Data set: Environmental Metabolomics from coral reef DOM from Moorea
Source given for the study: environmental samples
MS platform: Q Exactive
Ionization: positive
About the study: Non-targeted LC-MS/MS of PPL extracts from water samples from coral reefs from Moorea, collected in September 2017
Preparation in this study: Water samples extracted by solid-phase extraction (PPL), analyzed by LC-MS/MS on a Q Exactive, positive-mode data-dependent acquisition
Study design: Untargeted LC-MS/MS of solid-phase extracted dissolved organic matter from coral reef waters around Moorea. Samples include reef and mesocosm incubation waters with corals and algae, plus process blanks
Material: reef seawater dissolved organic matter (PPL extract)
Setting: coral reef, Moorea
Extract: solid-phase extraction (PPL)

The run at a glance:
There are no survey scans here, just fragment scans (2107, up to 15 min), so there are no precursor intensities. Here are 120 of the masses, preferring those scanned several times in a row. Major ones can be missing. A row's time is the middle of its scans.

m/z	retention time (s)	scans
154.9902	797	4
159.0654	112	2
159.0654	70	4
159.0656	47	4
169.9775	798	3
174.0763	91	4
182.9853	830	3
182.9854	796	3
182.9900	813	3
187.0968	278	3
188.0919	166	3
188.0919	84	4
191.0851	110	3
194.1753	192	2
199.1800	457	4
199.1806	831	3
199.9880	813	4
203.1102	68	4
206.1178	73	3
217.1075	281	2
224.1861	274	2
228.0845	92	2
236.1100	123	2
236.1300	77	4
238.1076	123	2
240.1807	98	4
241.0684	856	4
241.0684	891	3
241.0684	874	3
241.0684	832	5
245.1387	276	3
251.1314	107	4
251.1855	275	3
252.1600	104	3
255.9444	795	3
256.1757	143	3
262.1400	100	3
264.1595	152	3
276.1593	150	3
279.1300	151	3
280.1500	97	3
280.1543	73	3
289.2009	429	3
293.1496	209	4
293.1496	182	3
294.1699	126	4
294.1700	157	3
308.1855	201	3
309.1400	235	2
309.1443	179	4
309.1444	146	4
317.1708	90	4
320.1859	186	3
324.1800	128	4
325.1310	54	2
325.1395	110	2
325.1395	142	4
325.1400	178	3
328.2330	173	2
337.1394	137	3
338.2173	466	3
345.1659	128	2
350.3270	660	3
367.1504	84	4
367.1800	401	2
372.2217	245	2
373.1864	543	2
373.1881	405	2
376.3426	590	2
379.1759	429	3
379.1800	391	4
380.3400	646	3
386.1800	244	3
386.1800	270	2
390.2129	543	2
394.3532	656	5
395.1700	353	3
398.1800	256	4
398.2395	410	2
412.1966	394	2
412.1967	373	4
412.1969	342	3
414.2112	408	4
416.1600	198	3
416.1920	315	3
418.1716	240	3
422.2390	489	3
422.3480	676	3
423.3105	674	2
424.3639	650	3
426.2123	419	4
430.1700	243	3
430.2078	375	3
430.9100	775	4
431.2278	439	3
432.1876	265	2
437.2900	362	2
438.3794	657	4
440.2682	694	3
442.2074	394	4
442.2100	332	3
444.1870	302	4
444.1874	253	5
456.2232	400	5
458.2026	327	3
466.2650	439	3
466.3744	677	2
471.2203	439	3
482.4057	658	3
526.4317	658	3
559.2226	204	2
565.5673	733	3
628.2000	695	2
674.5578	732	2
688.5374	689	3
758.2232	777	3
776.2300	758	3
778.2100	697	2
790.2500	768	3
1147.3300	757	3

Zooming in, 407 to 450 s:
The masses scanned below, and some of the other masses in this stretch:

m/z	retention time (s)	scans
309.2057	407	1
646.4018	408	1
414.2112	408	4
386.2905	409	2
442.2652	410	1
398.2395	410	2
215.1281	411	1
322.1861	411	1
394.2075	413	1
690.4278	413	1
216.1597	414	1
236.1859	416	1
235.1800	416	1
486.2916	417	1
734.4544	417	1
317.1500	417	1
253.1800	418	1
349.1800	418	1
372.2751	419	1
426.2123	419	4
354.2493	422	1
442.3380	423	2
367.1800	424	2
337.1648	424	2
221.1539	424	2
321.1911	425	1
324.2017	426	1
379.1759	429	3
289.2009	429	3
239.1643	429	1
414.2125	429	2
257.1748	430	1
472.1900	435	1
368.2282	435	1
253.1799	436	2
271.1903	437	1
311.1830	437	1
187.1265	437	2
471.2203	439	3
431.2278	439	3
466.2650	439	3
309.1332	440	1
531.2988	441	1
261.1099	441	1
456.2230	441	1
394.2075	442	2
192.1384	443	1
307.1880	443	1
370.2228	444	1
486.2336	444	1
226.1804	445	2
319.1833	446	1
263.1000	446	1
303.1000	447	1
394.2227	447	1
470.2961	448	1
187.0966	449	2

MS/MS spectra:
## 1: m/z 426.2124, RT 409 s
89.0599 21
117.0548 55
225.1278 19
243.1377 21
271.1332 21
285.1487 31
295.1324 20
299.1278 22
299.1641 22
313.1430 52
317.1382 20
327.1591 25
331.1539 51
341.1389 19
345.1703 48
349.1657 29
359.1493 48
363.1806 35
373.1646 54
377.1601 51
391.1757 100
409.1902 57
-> C21H32NO8+; most likely C21H28O8 as [M+NH4]+. No structure assigned. (p = 0.96).
Annotated peaks: m/z 89.0599 C4H9O2+; m/z 117.0548 C5H9O3+; m/z 225.1278 C16H17O+; m/z 243.1377 C16H19O2+; m/z 285.1487 C18H21O3+; m/z 295.1324 C19H19O3+; m/z 299.1278 C18H19O4+; m/z 299.1641 C19H23O3+; m/z 313.1430 C19H21O4+; m/z 317.1382 C18H21O5+; m/z 327.1591 C20H23O4+; m/z 331.1539 C19H23O5+; m/z 341.1389 C20H21O5+; m/z 345.1703 C20H25O5+; m/z 349.1657 C19H25O6+; m/z 359.1493 C20H23O6+; m/z 363.1806 C20H27O6+; m/z 373.1646 C21H25O6+; m/z 377.1601 C20H25O7+; m/z 391.1757 C21H27O7+

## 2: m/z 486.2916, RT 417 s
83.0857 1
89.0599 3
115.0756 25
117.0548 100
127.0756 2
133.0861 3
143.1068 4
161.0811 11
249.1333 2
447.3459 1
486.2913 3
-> C21H44NO11+; most likely C21H40O11 as [M+NH4]+. No structure assigned. (p = 0.96). Likely class: Carboxylic acids and derivatives.
Ranked candidates: C=COCCOCCOCCOCCOCCOCCOCCOCCOCC(=O)OC as [M+NH4]+, p=0.50; COC(=O)COCCOCCOCCOCCOCCOCCOCCOCCOCCN as [M+H]+, p=0.05; none of these, p=0.45
Annotated peaks: m/z 115.0756 C6H11O2+; m/z 117.0548 C5H9O3+; m/z 161.0811 C7H13O4+; m/z 486.2913 precursor

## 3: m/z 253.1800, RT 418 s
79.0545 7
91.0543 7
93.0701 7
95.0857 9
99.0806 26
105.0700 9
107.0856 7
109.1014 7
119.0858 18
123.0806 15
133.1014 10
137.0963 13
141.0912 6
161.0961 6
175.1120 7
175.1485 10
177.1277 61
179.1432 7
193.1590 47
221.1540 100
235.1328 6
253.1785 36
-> C15H25O3+; most likely C15H24O3 as [M+H]+. No structure assigned. (p = 0.90).
Annotated peaks: m/z 79.0545 C6H7+; m/z 91.0543 C7H7+; m/z 93.0701 C7H9+; m/z 95.0857 C7H11+; m/z 99.0806 C6H11O+; m/z 105.0700 C8H9+; m/z 107.0856 C8H11+; m/z 109.1014 C8H13+; m/z 119.0858 C9H11+; m/z 123.0806 C8H11O+; m/z 133.1014 C10H13+; m/z 137.0963 C9H13O+; m/z 141.0912 C8H13O2+; m/z 175.1120 C12H15O+; m/z 175.1485 C13H19+; m/z 177.1277 C12H17O+; m/z 179.1432 C12H19O+; m/z 193.1590 C13H21O+; m/z 221.1540 C14H21O2+; m/z 253.1785 precursor

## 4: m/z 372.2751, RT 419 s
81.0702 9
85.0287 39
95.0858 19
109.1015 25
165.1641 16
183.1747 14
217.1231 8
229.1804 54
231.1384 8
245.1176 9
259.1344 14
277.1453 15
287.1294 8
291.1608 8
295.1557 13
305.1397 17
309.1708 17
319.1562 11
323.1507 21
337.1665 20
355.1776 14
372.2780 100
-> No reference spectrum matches. Candidate ion formulas, none certain: C20H38NO5+ 0.20. By mass alone: 165.1641 C12H21+, 109.1015 C8H13+, 95.0858 C7H11+, 85.0287 C4H5O2+, 81.0702 C6H9+.

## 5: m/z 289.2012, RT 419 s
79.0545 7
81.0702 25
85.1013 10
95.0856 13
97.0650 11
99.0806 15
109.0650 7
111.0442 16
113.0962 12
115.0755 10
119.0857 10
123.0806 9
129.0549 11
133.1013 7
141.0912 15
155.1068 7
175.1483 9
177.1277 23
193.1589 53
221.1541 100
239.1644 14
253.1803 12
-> C15H29O5+; most likely C15H28O5 as [M+H]+. No structure assigned. (p = 0.99).
Annotated peaks: m/z 79.0545 C6H7+; m/z 81.0702 C6H9+; m/z 85.1013 C6H13+; m/z 95.0856 C7H11+; m/z 97.0650 C6H9O+; m/z 99.0806 C6H11O+; m/z 109.0650 C7H9O+; m/z 111.0442 C6H7O2+; m/z 113.0962 C7H13O+; m/z 115.0755 C6H11O2+; m/z 119.0857 C9H11+; m/z 123.0806 C8H11O+; m/z 129.0549 C6H9O3+; m/z 133.1013 C10H13+; m/z 141.0912 C8H13O2+; m/z 155.1068 C9H15O2+; m/z 175.1483 C13H19+; m/z 177.1277 C12H17O+; m/z 193.1589 C13H21O+; m/z 221.1541 C14H21O2+; m/z 239.1644 C14H23O3+; m/z 253.1803 C15H25O3+

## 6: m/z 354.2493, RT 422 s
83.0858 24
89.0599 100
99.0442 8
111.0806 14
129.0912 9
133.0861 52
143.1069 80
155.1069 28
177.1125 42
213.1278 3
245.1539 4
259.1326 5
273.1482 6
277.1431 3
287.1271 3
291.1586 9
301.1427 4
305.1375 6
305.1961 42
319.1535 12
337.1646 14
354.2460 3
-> C16H36NO7+; most likely C16H32O7 as [M+NH4]+. No structure assigned. (p = 0.99).
Annotated peaks: m/z 83.0858 C6H11+; m/z 89.0599 C4H9O2+; m/z 99.0442 C5H7O2+; m/z 111.0806 C7H11O+; m/z 129.0912 C7H13O2+; m/z 133.0861 C6H13O3+; m/z 143.1069 C8H15O2+; m/z 155.1069 C9H15O2+; m/z 177.1125 C8H17O4+; m/z 305.1961 C15H29O6+; m/z 354.2460 precursor

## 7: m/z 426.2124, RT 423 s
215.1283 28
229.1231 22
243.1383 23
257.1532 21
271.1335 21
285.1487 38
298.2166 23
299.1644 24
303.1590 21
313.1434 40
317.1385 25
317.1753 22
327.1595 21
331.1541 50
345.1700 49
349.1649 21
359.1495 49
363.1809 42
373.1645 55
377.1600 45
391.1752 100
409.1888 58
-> Ion formula C21H32NO8+; adduct and structure open. (p = 1.00).
Annotated peaks: m/z 215.1283 C11H19O4+; m/z 229.1231 C15H17O2+; m/z 243.1383 C16H19O2+; m/z 257.1532 C17H21O2+; m/z 285.1487 C18H21O3+; m/z 299.1644 C19H23O3+; m/z 303.1590 C18H23O4+; m/z 313.1434 C19H21O4+; m/z 317.1385 C18H21O5+; m/z 317.1753 C19H25O4+; m/z 327.1595 C20H23O4+; m/z 331.1541 C19H23O5+; m/z 345.1700 C20H25O5+; m/z 349.1649 C19H25O6+; m/z 359.1495 C20H23O6+; m/z 363.1809 C20H27O6+; m/z 373.1645 C21H25O6+; m/z 377.1600 C20H25O7+; m/z 391.1752 C21H27O7+

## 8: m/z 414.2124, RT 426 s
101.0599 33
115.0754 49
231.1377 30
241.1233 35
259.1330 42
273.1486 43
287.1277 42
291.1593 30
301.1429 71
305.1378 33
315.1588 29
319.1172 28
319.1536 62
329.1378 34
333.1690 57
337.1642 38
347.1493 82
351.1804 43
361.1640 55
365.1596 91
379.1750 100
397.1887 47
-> C20H32NO8+; most likely C20H28O8 as [M+NH4]+. No structure assigned. (p = 0.96).
Annotated peaks: m/z 101.0599 C5H9O2+; m/z 115.0754 C6H11O2+; m/z 231.1377 C15H19O2+; m/z 273.1486 C17H21O3+; m/z 287.1277 C17H19O4+; m/z 291.1593 C17H23O4+; m/z 301.1429 C18H21O4+; m/z 305.1378 C17H21O5+; m/z 315.1588 C19H23O4+; m/z 319.1172 C17H19O6+; m/z 319.1536 C18H23O5+; m/z 329.1378 C19H21O5+; m/z 333.1690 C19H25O5+; m/z 337.1642 C18H25O6+; m/z 347.1493 C19H23O6+; m/z 351.1804 C19H27O6+; m/z 361.1640 C20H25O6+; m/z 365.1596 C19H25O7+; m/z 379.1750 C20H27O7+

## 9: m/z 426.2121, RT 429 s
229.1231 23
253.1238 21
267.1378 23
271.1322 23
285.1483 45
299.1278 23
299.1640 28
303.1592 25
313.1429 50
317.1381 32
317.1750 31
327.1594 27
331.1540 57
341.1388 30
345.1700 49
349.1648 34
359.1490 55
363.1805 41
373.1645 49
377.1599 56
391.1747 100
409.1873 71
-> C21H32NO8+; most likely C21H28O8 as [M+NH4]+. No structure assigned. (p = 0.94).
Annotated peaks: m/z 229.1231 C15H17O2+; m/z 267.1378 C18H19O2+; m/z 285.1483 C18H21O3+; m/z 299.1278 C18H19O4+; m/z 299.1640 C19H23O3+; m/z 303.1592 C18H23O4+; m/z 313.1429 C19H21O4+; m/z 317.1381 C18H21O5+; m/z 317.1750 C19H25O4+; m/z 327.1594 C20H23O4+; m/z 331.1540 C19H23O5+; m/z 341.1388 C20H21O5+; m/z 345.1700 C20H25O5+; m/z 349.1648 C19H25O6+; m/z 359.1490 C20H23O6+; m/z 363.1805 C20H27O6+; m/z 373.1645 C21H25O6+; m/z 377.1599 C20H25O7+; m/z 391.1747 C21H27O7+; m/z 409.1873 C21H29O8+

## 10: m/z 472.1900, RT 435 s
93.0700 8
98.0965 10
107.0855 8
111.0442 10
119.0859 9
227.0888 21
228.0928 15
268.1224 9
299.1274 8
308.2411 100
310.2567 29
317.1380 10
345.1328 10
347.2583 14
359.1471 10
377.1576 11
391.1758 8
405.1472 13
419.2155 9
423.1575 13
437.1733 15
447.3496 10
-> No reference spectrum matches. No confident formula. By mass alone: 119.0859 C9H11+, 111.0442 C6H7O2+, 107.0855 C8H11+, 98.0965 C6H12N+, 93.0700 C7H9+.

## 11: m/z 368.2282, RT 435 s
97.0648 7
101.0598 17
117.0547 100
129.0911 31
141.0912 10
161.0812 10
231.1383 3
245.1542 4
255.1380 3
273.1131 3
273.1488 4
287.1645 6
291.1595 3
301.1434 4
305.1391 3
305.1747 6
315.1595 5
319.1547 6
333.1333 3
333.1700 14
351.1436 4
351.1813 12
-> C16H34NO8+; most likely C16H30O8 as [M+NH4]+. No structure assigned. (p = 0.89).
Annotated peaks: m/z 97.0648 C6H9O+; m/z 101.0598 C5H9O2+; m/z 117.0547 C5H9O3+; m/z 129.0911 C7H13O2+; m/z 141.0912 C8H13O2+; m/z 161.0812 C7H13O4+

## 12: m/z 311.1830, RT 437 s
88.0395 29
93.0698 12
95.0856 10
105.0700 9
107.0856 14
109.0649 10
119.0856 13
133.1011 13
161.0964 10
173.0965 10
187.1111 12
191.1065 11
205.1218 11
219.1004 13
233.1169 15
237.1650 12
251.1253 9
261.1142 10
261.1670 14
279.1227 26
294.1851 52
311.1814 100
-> C15H28NaO5+; most likely C15H28O5 as [M+Na]+. No structure assigned. This ion alone may not settle the call. (p = 0.88).
Annotated peaks: m/z 93.0698 C7H9+; m/z 95.0856 C7H11+; m/z 105.0700 C8H9+; m/z 107.0856 C8H11+; m/z 109.0649 C7H9O+; m/z 119.0856 C9H11+; m/z 133.1011 C10H13+; m/z 161.0964 C11H13O+; m/z 173.0965 C12H13O+; m/z 187.1111 C13H15O+; m/z 191.1065 C12H15O2+; m/z 205.1218 C13H17O2+; m/z 251.1253 C12H20NaO4+; m/z 311.1814 precursor

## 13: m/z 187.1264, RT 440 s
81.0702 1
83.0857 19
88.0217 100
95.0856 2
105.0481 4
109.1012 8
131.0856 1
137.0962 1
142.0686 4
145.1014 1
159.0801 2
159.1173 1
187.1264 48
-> Likely 3-cyclohexyl-1,1-dimethylthiourea, CN(C)C(=S)NC1CCCCC1 (C9H18N2S, [M+H]+). (p = 0.74).
Ranked candidates for C9H18N2S [M+H]+: 3-cyclohexyl-1,1-dimethylthiourea, CN(C)C(=S)NC1CCCCC1, p=0.74; none of these, p=0.26
Annotated peaks: m/z 83.0857 C6H11+ (*C1CCCCC1); m/z 88.0217 C3H6NS+; m/z 109.1012 C8H13+; m/z 142.0686 C7H12NS+; m/z 187.1264 precursor

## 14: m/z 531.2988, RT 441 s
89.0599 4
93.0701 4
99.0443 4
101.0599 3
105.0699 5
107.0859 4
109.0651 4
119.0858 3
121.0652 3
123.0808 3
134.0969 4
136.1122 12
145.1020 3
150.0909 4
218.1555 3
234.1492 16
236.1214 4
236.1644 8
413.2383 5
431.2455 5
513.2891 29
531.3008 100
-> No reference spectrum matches. No confident formula. Losses from the precursor: H2O to 513.2891. By mass alone: 136.1122 C9H14N+, 134.0969 C9H12N+, 123.0808 C8H11O+, 121.0652 C8H9O+, 119.0858 C9H11+, 109.0651 C7H9O+, 107.0859 C8H11+, 105.0699 C8H9+, 101.0599 C5H9O2+, 99.0443 C5H7O2+, 93.0701 C7H9+, 89.0599 C4H9O2+.

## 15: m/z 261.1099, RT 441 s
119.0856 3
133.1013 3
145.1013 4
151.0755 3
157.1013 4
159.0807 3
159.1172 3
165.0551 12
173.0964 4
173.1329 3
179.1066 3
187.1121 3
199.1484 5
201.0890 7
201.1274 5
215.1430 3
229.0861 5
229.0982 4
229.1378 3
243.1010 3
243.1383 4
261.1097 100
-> Tentative composition C13H18NaO4+. (p = 0.78).
Annotated peaks: m/z 119.0856 C9H11+; m/z 133.1013 C10H13+; m/z 145.1013 C11H13+; m/z 151.0755 C9H11O2+; m/z 157.1013 C12H13+; m/z 159.0807 C11H11O+; m/z 159.1172 C12H15+; m/z 165.0551 C9H9O3+; m/z 173.0964 C12H13O+; m/z 179.1066 C11H15O2+; m/z 187.1121 C13H15O+; m/z 201.0890 C11H14NaO2+; m/z 261.1097 precursor

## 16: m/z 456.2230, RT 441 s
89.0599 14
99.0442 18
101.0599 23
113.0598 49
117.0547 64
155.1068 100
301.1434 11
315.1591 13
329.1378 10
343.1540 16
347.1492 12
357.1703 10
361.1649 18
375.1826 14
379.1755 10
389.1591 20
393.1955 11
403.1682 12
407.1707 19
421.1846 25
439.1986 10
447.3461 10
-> C22H34NO9+; most likely C22H30O9 as [M+NH4]+. No structure assigned. (p = 0.87).
Annotated peaks: m/z 89.0599 C4H9O2+; m/z 99.0442 C5H7O2+; m/z 101.0599 C5H9O2+; m/z 113.0598 C6H9O2+; m/z 117.0547 C5H9O3+; m/z 155.1068 C9H15O2+; m/z 315.1591 C19H23O4+; m/z 329.1378 C19H21O5+; m/z 343.1540 C20H23O5+; m/z 347.1492 C19H23O6+; m/z 357.1703 C21H25O5+; m/z 361.1649 C20H25O6+; m/z 379.1755 C20H27O7+; m/z 389.1591 C21H25O7+; m/z 407.1707 C21H27O8+; m/z 421.1846 C22H29O8+

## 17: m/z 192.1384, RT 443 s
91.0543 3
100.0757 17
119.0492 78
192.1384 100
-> [M+H]+ of C12H17NO; best candidate, uncertain: DEET, CCN(CC)C(=O)c1cccc(C)c1. (p = 0.52). Likely class: Benzene and substituted derivatives.
Ranked candidates for C12H17NO [M+H]+: DEET, CCN(CC)C(=O)c1cccc(C)c1, p=0.52; none of these, p=0.48
Annotated peaks: m/z 100.0757 C5H10NO+; m/z 119.0492 C8H7O+; m/z 192.1384 precursor

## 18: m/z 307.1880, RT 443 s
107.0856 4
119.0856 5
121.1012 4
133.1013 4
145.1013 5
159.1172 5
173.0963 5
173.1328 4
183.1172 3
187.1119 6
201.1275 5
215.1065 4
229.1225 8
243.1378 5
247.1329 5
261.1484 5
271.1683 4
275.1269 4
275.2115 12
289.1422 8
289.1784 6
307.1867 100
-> Ion formula C16H28NaO4+; adduct and structure open. This ion alone may not settle the call. (p = 0.96).
Annotated peaks: m/z 107.0856 C8H11+; m/z 119.0856 C9H11+; m/z 121.1012 C9H13+; m/z 133.1013 C10H13+; m/z 145.1013 C11H13+; m/z 159.1172 C12H15+; m/z 173.1328 C13H17+; m/z 183.1172 C14H15+; m/z 187.1119 C13H15O+; m/z 201.1275 C14H17O+; m/z 289.1784 C16H26NaO3+; m/z 307.1867 precursor

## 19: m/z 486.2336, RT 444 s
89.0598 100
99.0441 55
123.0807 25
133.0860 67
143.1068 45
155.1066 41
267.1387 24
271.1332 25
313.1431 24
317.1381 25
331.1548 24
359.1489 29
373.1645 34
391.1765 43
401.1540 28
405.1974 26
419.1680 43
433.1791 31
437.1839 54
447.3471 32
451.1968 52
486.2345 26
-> C23H36NO10+; most likely C23H32O10 as [M+NH4]+. No structure assigned. (p = 0.82).
Annotated peaks: m/z 89.0598 C4H9O2+; m/z 99.0441 C5H7O2+; m/z 123.0807 C8H11O+; m/z 133.0860 C6H13O3+; m/z 143.1068 C8H15O2+; m/z 155.1066 C9H15O2+; m/z 267.1387 C18H19O2+; m/z 359.1489 C20H23O6+; m/z 373.1645 C21H25O6+; m/z 391.1765 C21H27O7+; m/z 451.1968 C23H31O9+; m/z 486.2345 precursor

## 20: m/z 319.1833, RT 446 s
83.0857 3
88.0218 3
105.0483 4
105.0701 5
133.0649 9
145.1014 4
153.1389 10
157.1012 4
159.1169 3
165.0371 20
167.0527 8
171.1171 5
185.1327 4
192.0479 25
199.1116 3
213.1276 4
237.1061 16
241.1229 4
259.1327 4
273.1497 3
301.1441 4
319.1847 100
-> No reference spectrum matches. Candidate ion formulas, none certain: C18H27N2OS+ 0.48. By mass alone: 171.1171 C13H15+, 159.1169 C12H15+, 157.1012 C12H13+, 153.1389 C9H17N2+, 145.1014 C11H13+, 105.0701 C8H9+, 83.0857 C6H11+.

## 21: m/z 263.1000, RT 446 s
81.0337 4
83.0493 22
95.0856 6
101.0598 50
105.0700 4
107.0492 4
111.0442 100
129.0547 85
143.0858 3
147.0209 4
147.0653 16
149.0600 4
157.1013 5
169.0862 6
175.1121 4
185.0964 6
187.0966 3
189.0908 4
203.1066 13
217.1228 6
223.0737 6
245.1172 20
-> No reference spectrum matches. No confident formula. By mass alone: 147.0653 C6H11O4+, 129.0547 C6H9O3+, 111.0442 C6H7O2+, 101.0598 C5H9O2+, 95.0856 C7H11+, 83.0493 C5H7O+.

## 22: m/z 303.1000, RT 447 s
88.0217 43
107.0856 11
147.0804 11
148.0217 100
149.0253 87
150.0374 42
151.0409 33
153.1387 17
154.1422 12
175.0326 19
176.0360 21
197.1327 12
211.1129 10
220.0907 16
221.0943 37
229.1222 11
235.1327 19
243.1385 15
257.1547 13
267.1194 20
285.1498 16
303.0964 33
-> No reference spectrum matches. No confident formula. By mass alone: 153.1387 C9H17N2+, 107.0856 C8H11+.

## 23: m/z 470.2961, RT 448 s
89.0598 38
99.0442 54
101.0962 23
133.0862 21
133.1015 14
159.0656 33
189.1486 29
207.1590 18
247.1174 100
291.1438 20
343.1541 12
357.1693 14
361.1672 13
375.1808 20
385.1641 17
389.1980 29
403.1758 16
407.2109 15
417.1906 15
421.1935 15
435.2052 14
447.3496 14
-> Tentative composition C21H44NO10+. (p = 0.56).
Annotated peaks: m/z 89.0598 C4H9O2+; m/z 99.0442 C5H7O2+; m/z 101.0962 C6H13O+; m/z 133.0862 C6H13O3+; m/z 133.1015 C10H13+; m/z 159.0656 C7H11O4+; m/z 189.1486 C10H21O3+; m/z 207.1590 C10H23O4+; m/z 247.1174 C11H19O6+

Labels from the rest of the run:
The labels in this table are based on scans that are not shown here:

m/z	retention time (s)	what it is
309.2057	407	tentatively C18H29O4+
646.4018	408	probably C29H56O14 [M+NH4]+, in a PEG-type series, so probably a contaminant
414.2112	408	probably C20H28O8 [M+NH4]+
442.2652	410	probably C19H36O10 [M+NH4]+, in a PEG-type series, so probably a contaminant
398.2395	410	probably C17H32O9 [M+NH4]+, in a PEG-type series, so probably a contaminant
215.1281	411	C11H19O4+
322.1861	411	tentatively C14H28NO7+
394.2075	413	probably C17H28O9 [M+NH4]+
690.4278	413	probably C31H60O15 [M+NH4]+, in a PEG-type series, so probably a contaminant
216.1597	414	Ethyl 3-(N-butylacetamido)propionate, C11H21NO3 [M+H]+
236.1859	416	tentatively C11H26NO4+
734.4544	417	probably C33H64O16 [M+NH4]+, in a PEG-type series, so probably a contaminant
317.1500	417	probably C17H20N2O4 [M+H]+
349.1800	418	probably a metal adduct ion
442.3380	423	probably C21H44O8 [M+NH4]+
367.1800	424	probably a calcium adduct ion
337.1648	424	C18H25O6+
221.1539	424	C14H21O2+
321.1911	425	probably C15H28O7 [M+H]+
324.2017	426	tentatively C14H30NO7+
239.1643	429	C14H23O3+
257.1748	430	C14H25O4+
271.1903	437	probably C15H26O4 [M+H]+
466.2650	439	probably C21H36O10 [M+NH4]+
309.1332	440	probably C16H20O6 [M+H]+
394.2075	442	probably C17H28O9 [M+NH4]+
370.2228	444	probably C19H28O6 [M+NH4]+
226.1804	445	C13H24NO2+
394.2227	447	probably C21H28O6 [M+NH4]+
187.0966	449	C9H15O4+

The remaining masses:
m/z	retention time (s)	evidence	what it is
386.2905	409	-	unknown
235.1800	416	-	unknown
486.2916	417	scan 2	probably C21H40O11 [M+NH4]+, in a PEG-type series, so probably a contaminant
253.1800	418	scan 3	probably C15H24O3 [M+H]+
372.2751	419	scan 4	unknown
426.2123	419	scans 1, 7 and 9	probably C21H28O8 [M+NH4]+
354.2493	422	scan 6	probably C16H32O7 [M+NH4]+
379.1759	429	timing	probably [M+H-H2O]+ of the molecule that gives 414.2125 (C20H28O8)
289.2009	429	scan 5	probably C15H28O5 [M+H]+
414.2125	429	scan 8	probably C20H28O8 [M+NH4]+
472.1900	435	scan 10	unknown
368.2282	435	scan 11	probably C16H30O8 [M+NH4]+
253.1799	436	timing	probably [M+H-H2O]+ of the molecule that gives 271.1903 (C15H26O4)
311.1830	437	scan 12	probably C15H28O5 [M+Na]+
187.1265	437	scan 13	likely 3-cyclohexyl-1,1-dimethylthiourea, C9H18N2S [M+H]+
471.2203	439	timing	probably [M+Na]+ of the molecule that gives 466.2650 (C21H36O10)
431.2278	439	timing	probably [M+H-H2O]+ of the molecule that gives 466.2650 (C21H36O10)
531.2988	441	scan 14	unknown
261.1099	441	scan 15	tentatively C13H18NaO4+
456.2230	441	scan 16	probably C22H30O9 [M+NH4]+
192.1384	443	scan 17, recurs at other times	tentatively DEET, C12H17NO [M+H]+ (perhaps background, or a peak's tail)
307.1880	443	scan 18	probably C16H28NaO4+
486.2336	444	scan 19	probably C23H32O10 [M+NH4]+
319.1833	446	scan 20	unknown
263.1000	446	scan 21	unknown
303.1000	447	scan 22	unknown
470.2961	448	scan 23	tentatively C21H44NO10+

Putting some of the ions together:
- At 429 s, 2 masses probably come from one molecule, C20H28O8: 414.2125 [M+NH4]+ and 379.1759 [M+H-H2O]+.
- At 437 s, 2 masses probably come from one molecule, C15H26O4: 271.1903 [M+H]+ and 253.1799 [M+H-H2O]+.
- At 439 s, 3 masses probably come from one molecule, C21H36O10: 466.2650 [M+NH4]+, 471.2203 [M+Na]+ and 431.2278 [M+H-H2O]+.